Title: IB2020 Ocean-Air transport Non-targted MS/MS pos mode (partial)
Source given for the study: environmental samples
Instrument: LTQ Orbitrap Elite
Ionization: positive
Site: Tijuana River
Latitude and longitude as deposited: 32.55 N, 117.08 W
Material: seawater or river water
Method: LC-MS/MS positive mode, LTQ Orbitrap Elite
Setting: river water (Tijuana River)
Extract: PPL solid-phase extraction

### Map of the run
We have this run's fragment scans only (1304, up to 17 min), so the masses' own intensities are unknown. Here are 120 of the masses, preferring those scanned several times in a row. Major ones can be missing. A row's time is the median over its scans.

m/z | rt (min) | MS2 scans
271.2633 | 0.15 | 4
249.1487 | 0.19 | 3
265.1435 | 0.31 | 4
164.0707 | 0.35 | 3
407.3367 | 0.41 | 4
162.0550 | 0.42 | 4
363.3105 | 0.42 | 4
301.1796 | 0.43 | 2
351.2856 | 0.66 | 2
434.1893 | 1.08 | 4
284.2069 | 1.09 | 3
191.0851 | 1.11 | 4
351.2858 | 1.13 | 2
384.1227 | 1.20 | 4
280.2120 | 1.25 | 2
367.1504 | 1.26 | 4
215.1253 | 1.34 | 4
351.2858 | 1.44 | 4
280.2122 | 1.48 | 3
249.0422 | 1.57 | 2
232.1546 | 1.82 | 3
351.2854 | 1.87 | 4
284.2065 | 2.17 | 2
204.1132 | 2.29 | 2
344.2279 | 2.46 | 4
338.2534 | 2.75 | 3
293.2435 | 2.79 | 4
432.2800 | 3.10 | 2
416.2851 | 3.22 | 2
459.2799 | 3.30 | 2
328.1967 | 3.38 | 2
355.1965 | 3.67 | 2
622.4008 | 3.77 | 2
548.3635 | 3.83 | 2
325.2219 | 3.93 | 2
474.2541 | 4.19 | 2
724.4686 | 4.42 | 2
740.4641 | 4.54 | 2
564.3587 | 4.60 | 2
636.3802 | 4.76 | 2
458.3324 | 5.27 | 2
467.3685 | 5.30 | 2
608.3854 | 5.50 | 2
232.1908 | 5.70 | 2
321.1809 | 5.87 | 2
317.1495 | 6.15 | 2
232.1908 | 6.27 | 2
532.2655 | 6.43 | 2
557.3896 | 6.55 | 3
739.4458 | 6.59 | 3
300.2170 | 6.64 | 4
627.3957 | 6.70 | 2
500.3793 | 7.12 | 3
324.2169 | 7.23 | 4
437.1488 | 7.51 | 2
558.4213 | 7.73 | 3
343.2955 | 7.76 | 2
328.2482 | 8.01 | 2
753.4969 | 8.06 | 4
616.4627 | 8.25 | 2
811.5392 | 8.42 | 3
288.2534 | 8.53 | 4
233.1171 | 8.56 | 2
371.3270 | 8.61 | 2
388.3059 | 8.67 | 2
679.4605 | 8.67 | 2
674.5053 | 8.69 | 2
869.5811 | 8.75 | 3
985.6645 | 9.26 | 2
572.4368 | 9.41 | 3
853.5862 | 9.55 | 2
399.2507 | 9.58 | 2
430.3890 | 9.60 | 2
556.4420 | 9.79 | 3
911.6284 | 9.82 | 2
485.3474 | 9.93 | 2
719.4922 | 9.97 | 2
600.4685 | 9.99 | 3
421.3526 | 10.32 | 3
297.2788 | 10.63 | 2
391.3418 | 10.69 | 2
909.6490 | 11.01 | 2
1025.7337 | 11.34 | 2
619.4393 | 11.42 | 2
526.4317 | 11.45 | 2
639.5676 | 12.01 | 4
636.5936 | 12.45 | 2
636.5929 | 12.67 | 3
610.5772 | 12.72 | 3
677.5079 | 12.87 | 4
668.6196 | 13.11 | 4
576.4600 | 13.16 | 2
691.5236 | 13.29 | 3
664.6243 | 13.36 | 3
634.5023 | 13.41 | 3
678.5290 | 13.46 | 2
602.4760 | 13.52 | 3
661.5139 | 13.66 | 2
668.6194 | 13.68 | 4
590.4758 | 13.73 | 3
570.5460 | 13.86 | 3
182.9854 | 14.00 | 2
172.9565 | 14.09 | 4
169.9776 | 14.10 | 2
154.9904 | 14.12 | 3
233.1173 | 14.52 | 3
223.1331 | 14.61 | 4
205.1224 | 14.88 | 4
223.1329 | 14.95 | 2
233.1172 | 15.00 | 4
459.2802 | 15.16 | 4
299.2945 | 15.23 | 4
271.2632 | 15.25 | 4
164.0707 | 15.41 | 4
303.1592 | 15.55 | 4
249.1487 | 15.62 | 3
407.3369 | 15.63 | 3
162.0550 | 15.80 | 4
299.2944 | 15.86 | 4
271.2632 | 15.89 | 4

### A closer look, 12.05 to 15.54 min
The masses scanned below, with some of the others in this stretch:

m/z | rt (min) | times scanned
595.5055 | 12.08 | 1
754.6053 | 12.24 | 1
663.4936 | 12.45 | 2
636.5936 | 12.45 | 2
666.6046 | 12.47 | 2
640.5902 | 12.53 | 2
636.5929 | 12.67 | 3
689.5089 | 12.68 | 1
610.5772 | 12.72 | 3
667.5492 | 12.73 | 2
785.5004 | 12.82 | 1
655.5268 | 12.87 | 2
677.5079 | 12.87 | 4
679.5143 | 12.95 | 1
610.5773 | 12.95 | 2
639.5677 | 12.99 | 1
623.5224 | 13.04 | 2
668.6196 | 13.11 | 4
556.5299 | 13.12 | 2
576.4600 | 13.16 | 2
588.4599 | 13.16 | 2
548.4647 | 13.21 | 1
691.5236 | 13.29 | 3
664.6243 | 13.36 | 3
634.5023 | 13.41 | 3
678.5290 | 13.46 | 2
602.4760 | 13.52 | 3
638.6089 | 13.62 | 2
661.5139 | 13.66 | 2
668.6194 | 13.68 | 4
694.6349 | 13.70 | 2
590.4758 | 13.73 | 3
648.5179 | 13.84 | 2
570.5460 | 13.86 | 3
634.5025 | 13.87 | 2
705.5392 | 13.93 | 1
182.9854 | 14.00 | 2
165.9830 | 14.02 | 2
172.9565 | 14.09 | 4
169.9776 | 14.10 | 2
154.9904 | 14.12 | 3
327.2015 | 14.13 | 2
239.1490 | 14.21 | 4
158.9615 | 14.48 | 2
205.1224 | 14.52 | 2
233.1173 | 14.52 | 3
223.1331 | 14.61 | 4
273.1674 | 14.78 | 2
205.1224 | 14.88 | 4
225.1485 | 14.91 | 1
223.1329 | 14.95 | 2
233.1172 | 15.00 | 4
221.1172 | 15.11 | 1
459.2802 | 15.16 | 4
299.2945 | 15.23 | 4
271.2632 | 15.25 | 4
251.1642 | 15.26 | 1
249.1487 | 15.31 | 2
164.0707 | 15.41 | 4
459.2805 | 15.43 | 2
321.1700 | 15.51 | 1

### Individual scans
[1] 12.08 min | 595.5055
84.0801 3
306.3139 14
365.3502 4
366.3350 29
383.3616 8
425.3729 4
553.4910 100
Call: Ion formula probably C35H67N2O5+.
Peak assignments:
306.3139 = C21H40N+
366.3350 = C23H44NO2+
383.3616 = C23H47N2O2+
425.3729 = C25H49N2O3+ (loss of C10H18O2)
553.4910 = C33H65N2O4+ (loss of C2H2O)

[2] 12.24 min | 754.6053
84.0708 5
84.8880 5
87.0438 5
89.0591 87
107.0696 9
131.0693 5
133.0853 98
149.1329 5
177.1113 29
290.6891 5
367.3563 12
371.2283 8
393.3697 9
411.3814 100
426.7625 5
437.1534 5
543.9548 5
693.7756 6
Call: Tentative formulas, best first: C40H84NO11+, score 0.39. By mass alone: 133.0853 C6H13O3+, 107.0696 C4H11O3+, 89.0591 C4H9O2+, 87.0438 C4H7O2+. Often a marker: 133.0853 (polyethylene glycol unit), 89.0591 (polyethylene glycol unit); isomers are possible.

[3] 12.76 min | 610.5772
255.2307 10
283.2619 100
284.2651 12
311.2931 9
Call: Ion formula probably C38H76NO4+.
Peak assignments:
255.2307 = C16H31O2+
283.2619 = C18H35O2+
311.2931 = C20H39O2+
Candidates for C38H76NO4 [M]+, with the chance of each:
bis(2-hexadecanoyloxyethyl)-dimethylazanium, CCCCCCCCCCCCCCCC(=O)OCC[N+](C)(C)CCOC(=O)CCCCCCCCCCCCCCC: 0.36
something else: 0.64

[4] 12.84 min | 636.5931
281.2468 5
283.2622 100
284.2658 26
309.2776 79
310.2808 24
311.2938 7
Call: Ion C40H78NO4+, likely [M]+ of C40H78NO4; structure open. Likely class: Fatty Acyls.
Peak assignments:
281.2468 = C18H33O2+
283.2622 = C18H35O2+
309.2776 = C20H37O2+
311.2938 = C20H39O2+
Candidates for C40H78NO4 [M]+, with the chance of each:
CCCCCCCCC=CCCCCCCCC(=O)OCC[N+](C)(C)CCOC(=O)CCCCCCCCCCCCCCC (in silico): 0.21
something else: 0.79

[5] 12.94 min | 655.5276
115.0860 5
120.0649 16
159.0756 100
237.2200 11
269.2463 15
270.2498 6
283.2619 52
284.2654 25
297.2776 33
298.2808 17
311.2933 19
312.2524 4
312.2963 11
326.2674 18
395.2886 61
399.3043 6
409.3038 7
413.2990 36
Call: [M+H]+ of C37H70N2O7; a weak lead is CC(C)CCCCCCCCCCCC(=O)OC(CCCCCCCCCCCC(C)C)CC(=O)NCC(=O)NC(CO)C(=O)O or something close to it. Likely class: Carboxylic acids and derivatives.
Peak assignments:
115.0860 = C5H11N2O+
120.0649 = C4H10NO3+
159.0756 = C6H11N2O3+
237.2200 = C16H29O+
269.2463 = C17H33O2+
283.2619 = C18H35O2+
297.2776 = C19H37O2+
311.2933 = C20H39O2+
312.2524 = C18H34NO3+
326.2674 = C19H36NO3+
395.2886 = C22H39N2O4+
409.3038 = C23H41N2O4+
413.2990 = C22H41N2O5+

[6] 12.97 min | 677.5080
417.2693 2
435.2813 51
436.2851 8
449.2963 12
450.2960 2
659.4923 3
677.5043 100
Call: Elutes with scan 5, and the two masses fit one molecule, C37H70N2O7, as [M+H]+ there and [M+Na]+ here. [M+Na]+ of C37H70N2O7; a weak lead is CC(C)CCCCCCCCCCCC(=O)OC(CCCCCCCCCCCC(C)C)CC(=O)NCC(=O)NC(CO)C(=O)O or something close to it.
Peak assignments:
435.2813 = C22H40N2NaO5+
449.2963 = C23H42N2NaO5+
659.4923 = C37H68N2NaO6+ (loss of H2O)
677.5043 = C37H70N2NaO7+ (precursor)
Candidates for C37H70N2O7 [M+Na]+, with the chance of each:
CC(C)CCCCCCCCCCCC(=O)OC(CCCCCCCCCCCC(C)C)CC(=O)NCC(=O)NC(CO)C(=O)O: 0.35
NAGlySer 15:0/17:0, CCCCCCCCCCCCCCC(=O)OC(CCCCCCCC)CCCCCCCC(=O)NCC(=O)NC(CO)C(=O)O: 0.06
something else: 0.59

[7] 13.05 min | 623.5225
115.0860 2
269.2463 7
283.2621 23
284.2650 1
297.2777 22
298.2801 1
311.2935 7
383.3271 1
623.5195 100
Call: Ion formula probably C36H72NaO6+. Another ion of the same compound would help confirm this.
Peak assignments:
269.2463 = C17H33O2+
283.2621 = C18H35O2+
297.2777 = C19H37O2+
311.2935 = C20H39O2+
623.5195 = C36H72NaO6+ (precursor)

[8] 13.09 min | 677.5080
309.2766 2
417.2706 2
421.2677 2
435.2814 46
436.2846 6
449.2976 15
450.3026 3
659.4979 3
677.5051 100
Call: Appears at about the same time as scan 5, and the two masses fit one molecule, C37H70N2O7, as [M+H]+ there and [M+Na]+ here. [M+Na]+ of C37H70N2O7; a weak lead is CC(C)CCCCCCCCCCCC(=O)OC(CCCCCCCCCCCC(C)C)CC(=O)NCC(=O)NC(CO)C(=O)O or something close to it.
Peak assignments:
435.2814 = C22H40N2NaO5+
449.2976 = C23H42N2NaO5+
677.5051 = C37H70N2NaO7+ (precursor)
Candidates for C37H70N2O7 [M+Na]+, with the chance of each:
CC(C)CCCCCCCCCCCC(=O)OC(CCCCCCCCCCCC(C)C)CC(=O)NCC(=O)NC(CO)C(=O)O: 0.35
NAGlySer 15:0/17:0, CCCCCCCCCCCCCCC(=O)OC(CCCCCCCC)CCCCCCCC(=O)NCC(=O)NC(CO)C(=O)O: 0.06
something else: 0.59

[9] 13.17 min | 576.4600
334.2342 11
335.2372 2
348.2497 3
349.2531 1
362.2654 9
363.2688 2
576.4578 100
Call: Ion C33H63NNaO5+, likely [M+Na]+ of C33H63NO5; structure open. Likely class: Carboxylic acids and derivatives.
Peak assignments:
334.2342 = C18H33NNaO3+
348.2497 = C19H35NNaO3+
362.2654 = C20H37NNaO3+
576.4578 = C33H63NNaO5+ (precursor)
Candidates for C33H63NO5 [M+Na]+, with the chance of each:
Topostin B-553, CCCCCCCCCCCCCC(CC(=O)NCC(=O)O)OC(=O)CCCCCCCCCCCC(C)C: 0.29
NAGly 15:0/16:0, CCCCCCCCCCCCCCC(=O)OC(CCCCCCCC)CCCCCCC(=O)NCC(=O)O: 0.26
CC(C)CCCCCCCCCCCC(=O)OC(CCCCCCCCCCC(C)C)CC(=O)NCC(=O)O: 0.08
CC(C)CCCCCCCCCCCC(CC(=O)NCC(=O)O)OC(=O)CCCCCCCCCCC(C)C: 0.05
something else: 0.32

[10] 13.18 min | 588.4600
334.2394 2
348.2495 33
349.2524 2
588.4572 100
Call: Ion C34H63NNaO5+, likely [M+Na]+ of C34H63NO5; structure open. Likely class: Carboxylic acids and derivatives.
Peak assignments:
348.2495 = C19H35NNaO3+
588.4572 = C34H63NNaO5+ (precursor)
Candidates for C34H63NO5 [M+Na]+, with the chance of each:
CC(C)CCCCCCCC=CCCC(=O)OC(CCCCCCCCCCCC(C)C)CC(=O)NCC(=O)O: 0.19
CCCCCC=CCCCCCCCC(=O)OC(CCCCCCCC)CCCCCCCC(=O)NCC(=O)O: 0.18
CCCCCC=CCCCCCCCC(=O)OC(CCCCCCCCC)CCCCCCC(=O)NCC(=O)O (in silico): 0.03
something else: 0.60

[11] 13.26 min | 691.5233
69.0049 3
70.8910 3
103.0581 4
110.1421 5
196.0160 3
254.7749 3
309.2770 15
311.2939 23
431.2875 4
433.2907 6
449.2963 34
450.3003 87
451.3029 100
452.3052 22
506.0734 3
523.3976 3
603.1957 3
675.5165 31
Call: Ion C38H72N2NaO7+, likely [M+Na]+ of C38H72N2O7; structure open. A better scan would help confirm this.
Peak assignments:
309.2770 = C20H37O2+
311.2939 = C20H39O2+
433.2907 = C24H42NaO5+
449.2963 = C23H42N2NaO5+
451.3029 = C26H43O6+
Candidates for C38H72N2O7 [M+Na]+, with the chance of each:
CC(C)CCCCCCCCCCCC(=O)OC(CCCCCCCCCCCC(C)C)CC(=O)NCCC(=O)NC(CO)C(=O)O: 0.08
COC(=O)C(CO)NC(=O)CNC(=O)CC(CCCCCCCCCCCC(C)C)OC(=O)CCCCCCCCCCCC(C)C (in silico): 0.08
CC(C)CCCCCCCCCCCC(=O)OC(CCCCCCCCCCCC(C)C)CC(=O)NCC(=O)NC(C(=O)O)C(C)O: 0.03
something else: 0.81

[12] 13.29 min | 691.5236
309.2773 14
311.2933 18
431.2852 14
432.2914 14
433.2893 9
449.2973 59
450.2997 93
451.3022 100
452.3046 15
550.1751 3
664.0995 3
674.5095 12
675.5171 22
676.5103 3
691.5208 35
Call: Ion C38H72N2NaO7+, likely [M+Na]+ of C38H72N2O7; structure open. A better scan would help confirm this.
Peak assignments:
309.2773 = C20H37O2+
311.2933 = C20H39O2+
431.2852 = C23H40N2NaO4+
432.2914 = C20H43NNaO7+
449.2973 = C23H42N2NaO5+
691.5208 = C38H72N2NaO7+ (precursor)
Candidates for C38H72N2O7 [M+Na]+, with the chance of each:
CC(C)CCCCCCCCCCCC(=O)OC(CCCCCCCCCCCC(C)C)CC(=O)NCCC(=O)NC(CO)C(=O)O: 0.08
COC(=O)C(CO)NC(=O)CNC(=O)CC(CCCCCCCCCCCC(C)C)OC(=O)CCCCCCCCCCCC(C)C (in silico): 0.08
CC(C)CCCCCCCCCCCC(=O)OC(CCCCCCCCCCCC(C)C)CC(=O)NCC(=O)NC(C(=O)O)C(C)O: 0.03
something else: 0.81

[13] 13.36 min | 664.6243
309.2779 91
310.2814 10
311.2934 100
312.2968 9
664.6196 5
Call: Ion formula probably C42H82NO4+. A better scan would help confirm this.
Peak assignments:
309.2779 = C20H37O2+
311.2934 = C20H39O2+
664.6196 = C42H82NO4+ (precursor)

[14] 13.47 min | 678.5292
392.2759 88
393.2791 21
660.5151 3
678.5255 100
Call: Ion C38H73NNaO7+, likely [M+Na]+ of C38H73NO7; structure open.
Peak assignments:
392.2759 = C21H39NNaO4+
678.5255 = C38H73NNaO7+ (precursor)

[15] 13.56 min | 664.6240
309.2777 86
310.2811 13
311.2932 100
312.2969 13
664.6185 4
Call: Ion formula probably C42H82NO4+. A better scan would help confirm this.
Peak assignments:
309.2777 = C20H37O2+
311.2932 = C20H39O2+
664.6185 = C42H82NO4+ (precursor)

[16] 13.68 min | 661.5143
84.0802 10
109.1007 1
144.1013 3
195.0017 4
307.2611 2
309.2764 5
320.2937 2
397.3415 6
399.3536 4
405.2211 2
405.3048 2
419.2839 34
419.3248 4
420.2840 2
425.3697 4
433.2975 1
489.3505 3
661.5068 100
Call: By mass alone: 144.1013 C7H14NO2+, 84.0802 C5H10N+. Often a marker: 84.0802 (lysine or pipecolate immonium); isomers are possible.

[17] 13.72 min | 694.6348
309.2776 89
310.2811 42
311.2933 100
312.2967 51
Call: Ion formula probably C43H84NO5+.
Peak assignments:
309.2776 = C20H37O2+
311.2933 = C20H39O2+
Candidates for C43H84NO5 [M]+, with the chance of each:
CCCCCCCCC=CCCCCCCCC(=O)OCC[N+](C)(CCO)CCOC(=O)CCCCCCCCCCCCCCCCC: 0.48
something else: 0.52

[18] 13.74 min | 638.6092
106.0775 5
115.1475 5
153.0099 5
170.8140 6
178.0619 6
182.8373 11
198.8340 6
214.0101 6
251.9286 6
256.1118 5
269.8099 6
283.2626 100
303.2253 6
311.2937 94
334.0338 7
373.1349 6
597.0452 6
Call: Ion formula probably C40H80NO4+. A better scan would help confirm this.
Peak assignments:
115.1475 = C8H19+
283.2626 = C18H35O2+
311.2937 = C20H39O2+

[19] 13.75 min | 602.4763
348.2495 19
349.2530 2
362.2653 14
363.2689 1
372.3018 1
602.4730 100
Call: Ion C35H65NNaO5+, likely [M+Na]+ of C35H65NO5; structure open.
Peak assignments:
348.2495 = C19H35NNaO3+
362.2653 = C20H37NNaO3+
602.4730 = C35H65NNaO5+ (precursor)
Candidates for C35H65NO5 [M+Na]+, with the chance of each:
2-[9-[(Z)-hexadec-9-enoyl]oxyheptadecanoylamino]acetic acid, CCCCCCC=CCCCCCCCC(=O)OC(CCCCCCCC)CCCCCCCC(=O)NCC(=O)O: 0.18
COC(=O)CNC(=O)CC(CCCCCCCCCCCC(C)C)OC(=O)CCC=CCCCCCCCC(C)C: 0.07
CC(C)CCCCCCCCC=CCCC(=O)OC(CCCCCCCCCCCC(C)C)CC(=O)NCC(=O)O (in silico): 0.04
something else: 0.71

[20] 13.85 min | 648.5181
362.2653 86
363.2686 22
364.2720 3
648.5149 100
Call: Ion formula probably C37H71NNaO6+.
Peak assignments:
362.2653 = C20H37NNaO3+
648.5149 = C37H71NNaO6+ (precursor)

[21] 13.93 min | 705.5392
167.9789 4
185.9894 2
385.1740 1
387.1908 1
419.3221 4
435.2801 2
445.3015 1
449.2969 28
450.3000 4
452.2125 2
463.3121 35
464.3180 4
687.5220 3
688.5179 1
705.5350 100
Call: Ion C39H74N2NaO7+, likely [M+Na]+ of C39H74N2O7; structure open.
Peak assignments:
419.3221 = C23H44N2NaO3+
435.2801 = C22H40N2NaO5+
449.2969 = C23H42N2NaO5+
463.3121 = C24H44N2NaO5+
705.5350 = C39H74N2NaO7+ (precursor)

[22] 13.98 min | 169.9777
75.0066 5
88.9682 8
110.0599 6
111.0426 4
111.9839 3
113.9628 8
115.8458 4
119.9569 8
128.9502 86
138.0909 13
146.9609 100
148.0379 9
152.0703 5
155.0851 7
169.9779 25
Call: Likely inorganic or metal-containing ion. A better scan would help confirm this.

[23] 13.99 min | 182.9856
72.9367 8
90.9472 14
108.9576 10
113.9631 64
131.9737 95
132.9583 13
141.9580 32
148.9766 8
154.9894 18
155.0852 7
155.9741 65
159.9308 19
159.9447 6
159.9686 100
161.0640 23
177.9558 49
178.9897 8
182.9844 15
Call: Likely inorganic or metal-containing ion.

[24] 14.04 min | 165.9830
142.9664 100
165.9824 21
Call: Likely inorganic or metal-containing ion.

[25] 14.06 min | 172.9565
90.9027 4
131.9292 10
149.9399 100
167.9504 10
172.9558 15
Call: Likely inorganic or metal-containing ion.

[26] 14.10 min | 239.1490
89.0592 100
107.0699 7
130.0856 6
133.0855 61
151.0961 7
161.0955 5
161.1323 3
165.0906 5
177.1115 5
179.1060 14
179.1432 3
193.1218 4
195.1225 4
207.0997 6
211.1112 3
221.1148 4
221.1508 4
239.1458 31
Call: Likely pentaethylene glycol, OCCOCCOCCOCCOCCO or a close isomer (C10H22O6, [M+H]+). Likely class: Organooxygen compounds.
Peak assignments:
89.0592 = C4H9O2+ (loss of C6H14O4)
107.0699 = C4H11O3+ (loss of C6H12O3)
133.0855 = C6H13O3+ (loss of C4H10O3)
151.0961 = C6H15O4+ (loss of C4H8O2)
177.1115 = C8H17O4+ (loss of C2H6O2)
239.1458 = C10H23O6+ (precursor)
Candidates for C10H22O6 [M+H]+, with the chance of each:
pentaethylene glycol, OCCOCCOCCOCCOCCO: 0.43
something else: 0.57

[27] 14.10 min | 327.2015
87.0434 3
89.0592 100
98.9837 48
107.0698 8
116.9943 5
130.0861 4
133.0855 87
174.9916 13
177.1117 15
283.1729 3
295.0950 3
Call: Likely heptaethylene glycol, OCCOCCOCCOCCOCCOCCOCCO or a close isomer (C14H30O8, [M+H]+).
Peak assignments:
89.0592 = C4H9O2+
107.0698 = C4H11O3+
133.0855 = C6H13O3+ (loss of C8H18O5)
177.1117 = C8H17O4+ (loss of C6H14O4)
Candidates for C14H30O8 [M+H]+, with the chance of each:
heptaethylene glycol, OCCOCCOCCOCCOCCOCCOCCO: 0.47
something else: 0.53

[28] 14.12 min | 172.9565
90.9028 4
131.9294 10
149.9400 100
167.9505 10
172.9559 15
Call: Likely inorganic or metal-containing ion.

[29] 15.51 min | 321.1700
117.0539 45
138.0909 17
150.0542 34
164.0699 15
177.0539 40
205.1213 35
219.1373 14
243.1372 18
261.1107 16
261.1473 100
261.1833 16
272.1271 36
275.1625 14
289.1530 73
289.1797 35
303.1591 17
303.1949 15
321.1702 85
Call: Precursor loses H2O to 303.1591, CH2O2 to 275.1625, C2H4O2 to 261.1473. By mass alone: 138.0909 C8H12NO+, 117.0539 C5H9O3+.

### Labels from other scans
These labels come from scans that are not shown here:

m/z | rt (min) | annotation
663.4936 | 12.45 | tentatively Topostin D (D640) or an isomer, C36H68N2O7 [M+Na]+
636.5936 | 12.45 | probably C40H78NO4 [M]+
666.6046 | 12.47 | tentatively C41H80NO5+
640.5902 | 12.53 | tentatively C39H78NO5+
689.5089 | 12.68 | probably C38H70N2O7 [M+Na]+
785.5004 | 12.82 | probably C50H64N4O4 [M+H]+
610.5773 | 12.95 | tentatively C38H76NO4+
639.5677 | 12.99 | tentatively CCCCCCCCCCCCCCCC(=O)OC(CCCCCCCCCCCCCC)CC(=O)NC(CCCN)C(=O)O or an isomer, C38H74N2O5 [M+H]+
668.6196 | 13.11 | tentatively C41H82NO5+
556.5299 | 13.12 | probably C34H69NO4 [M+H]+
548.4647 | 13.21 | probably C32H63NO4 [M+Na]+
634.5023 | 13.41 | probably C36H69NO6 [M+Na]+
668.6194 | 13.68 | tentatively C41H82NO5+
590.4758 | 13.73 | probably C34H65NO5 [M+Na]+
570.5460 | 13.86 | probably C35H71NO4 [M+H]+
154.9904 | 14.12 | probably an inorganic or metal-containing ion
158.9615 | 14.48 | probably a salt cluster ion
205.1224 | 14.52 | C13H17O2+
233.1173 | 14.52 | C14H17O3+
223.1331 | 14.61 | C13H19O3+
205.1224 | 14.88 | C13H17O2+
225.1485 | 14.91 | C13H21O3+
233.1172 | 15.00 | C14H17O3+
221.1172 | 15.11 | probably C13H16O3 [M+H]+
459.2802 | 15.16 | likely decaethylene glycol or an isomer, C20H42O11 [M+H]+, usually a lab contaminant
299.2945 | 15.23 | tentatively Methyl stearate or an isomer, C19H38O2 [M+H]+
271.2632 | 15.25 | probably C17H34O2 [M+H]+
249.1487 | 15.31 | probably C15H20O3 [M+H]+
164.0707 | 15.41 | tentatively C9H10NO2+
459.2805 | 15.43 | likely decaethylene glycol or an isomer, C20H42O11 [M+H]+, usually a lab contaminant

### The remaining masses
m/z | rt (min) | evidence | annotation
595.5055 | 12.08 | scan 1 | tentatively C35H67N2O5+
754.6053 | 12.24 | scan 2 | unlabelled
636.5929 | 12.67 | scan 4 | probably C40H78NO4 [M]+
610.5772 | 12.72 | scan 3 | tentatively C38H76NO4+
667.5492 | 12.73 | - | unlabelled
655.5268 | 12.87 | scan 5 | tentatively CC(C)CCCCCCCCCCCC(=O)OC(CCCCCCCCCCCC(C)C)CC(=O)NCC(=O)NC(CO)C(=O)O or an isomer, C37H70N2O7 [M+H]+
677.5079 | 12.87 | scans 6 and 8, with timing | probably [M+Na]+ of the molecule that gives 655.5268 (C37H70N2O7)
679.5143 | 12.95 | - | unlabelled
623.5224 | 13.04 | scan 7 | tentatively C36H72NaO6+
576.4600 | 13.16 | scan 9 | probably C33H63NO5 [M+Na]+
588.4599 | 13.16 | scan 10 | probably C34H63NO5 [M+Na]+
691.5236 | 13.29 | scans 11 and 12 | probably C38H72N2O7 [M+Na]+
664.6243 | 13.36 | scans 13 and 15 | tentatively C42H82NO4+
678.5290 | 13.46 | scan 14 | probably C38H73NO7 [M+Na]+
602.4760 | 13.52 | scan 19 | probably C35H65NO5 [M+Na]+
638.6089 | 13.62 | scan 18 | tentatively C40H80NO4+
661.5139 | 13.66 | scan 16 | unlabelled
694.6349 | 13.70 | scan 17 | tentatively C43H84NO5+
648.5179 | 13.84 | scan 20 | tentatively C37H71NNaO6+
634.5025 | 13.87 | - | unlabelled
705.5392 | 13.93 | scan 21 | probably C39H74N2O7 [M+Na]+
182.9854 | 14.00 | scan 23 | probably an inorganic or metal-containing ion
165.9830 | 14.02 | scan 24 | probably an inorganic or metal-containing ion
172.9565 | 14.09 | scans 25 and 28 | probably an inorganic or metal-containing ion
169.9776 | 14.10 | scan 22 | probably an inorganic or metal-containing ion
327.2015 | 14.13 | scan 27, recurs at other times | likely heptaethylene glycol or an isomer, C14H30O8 [M+H]+, usually a lab contaminant (perhaps background, or a peak's tail)
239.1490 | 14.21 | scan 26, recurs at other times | likely pentaethylene glycol or an isomer, C10H22O6 [M+H]+, usually a lab contaminant (perhaps background, or a peak's tail)
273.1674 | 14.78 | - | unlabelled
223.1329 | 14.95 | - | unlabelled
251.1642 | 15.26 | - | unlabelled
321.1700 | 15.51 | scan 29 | unlabelled

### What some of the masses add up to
- At 12.87 min, 2 masses probably come from one molecule, tentatively CC(C)CCCCCCCCCCCC(=O)OC(CCCCCCCCCCCC(C)C)CC(=O)NCC(=O)NC(CO)C(=O)O or an isomer (C37H70N2O7): 655.5268 [M+H]+ and 677.5079 [M+Na]+.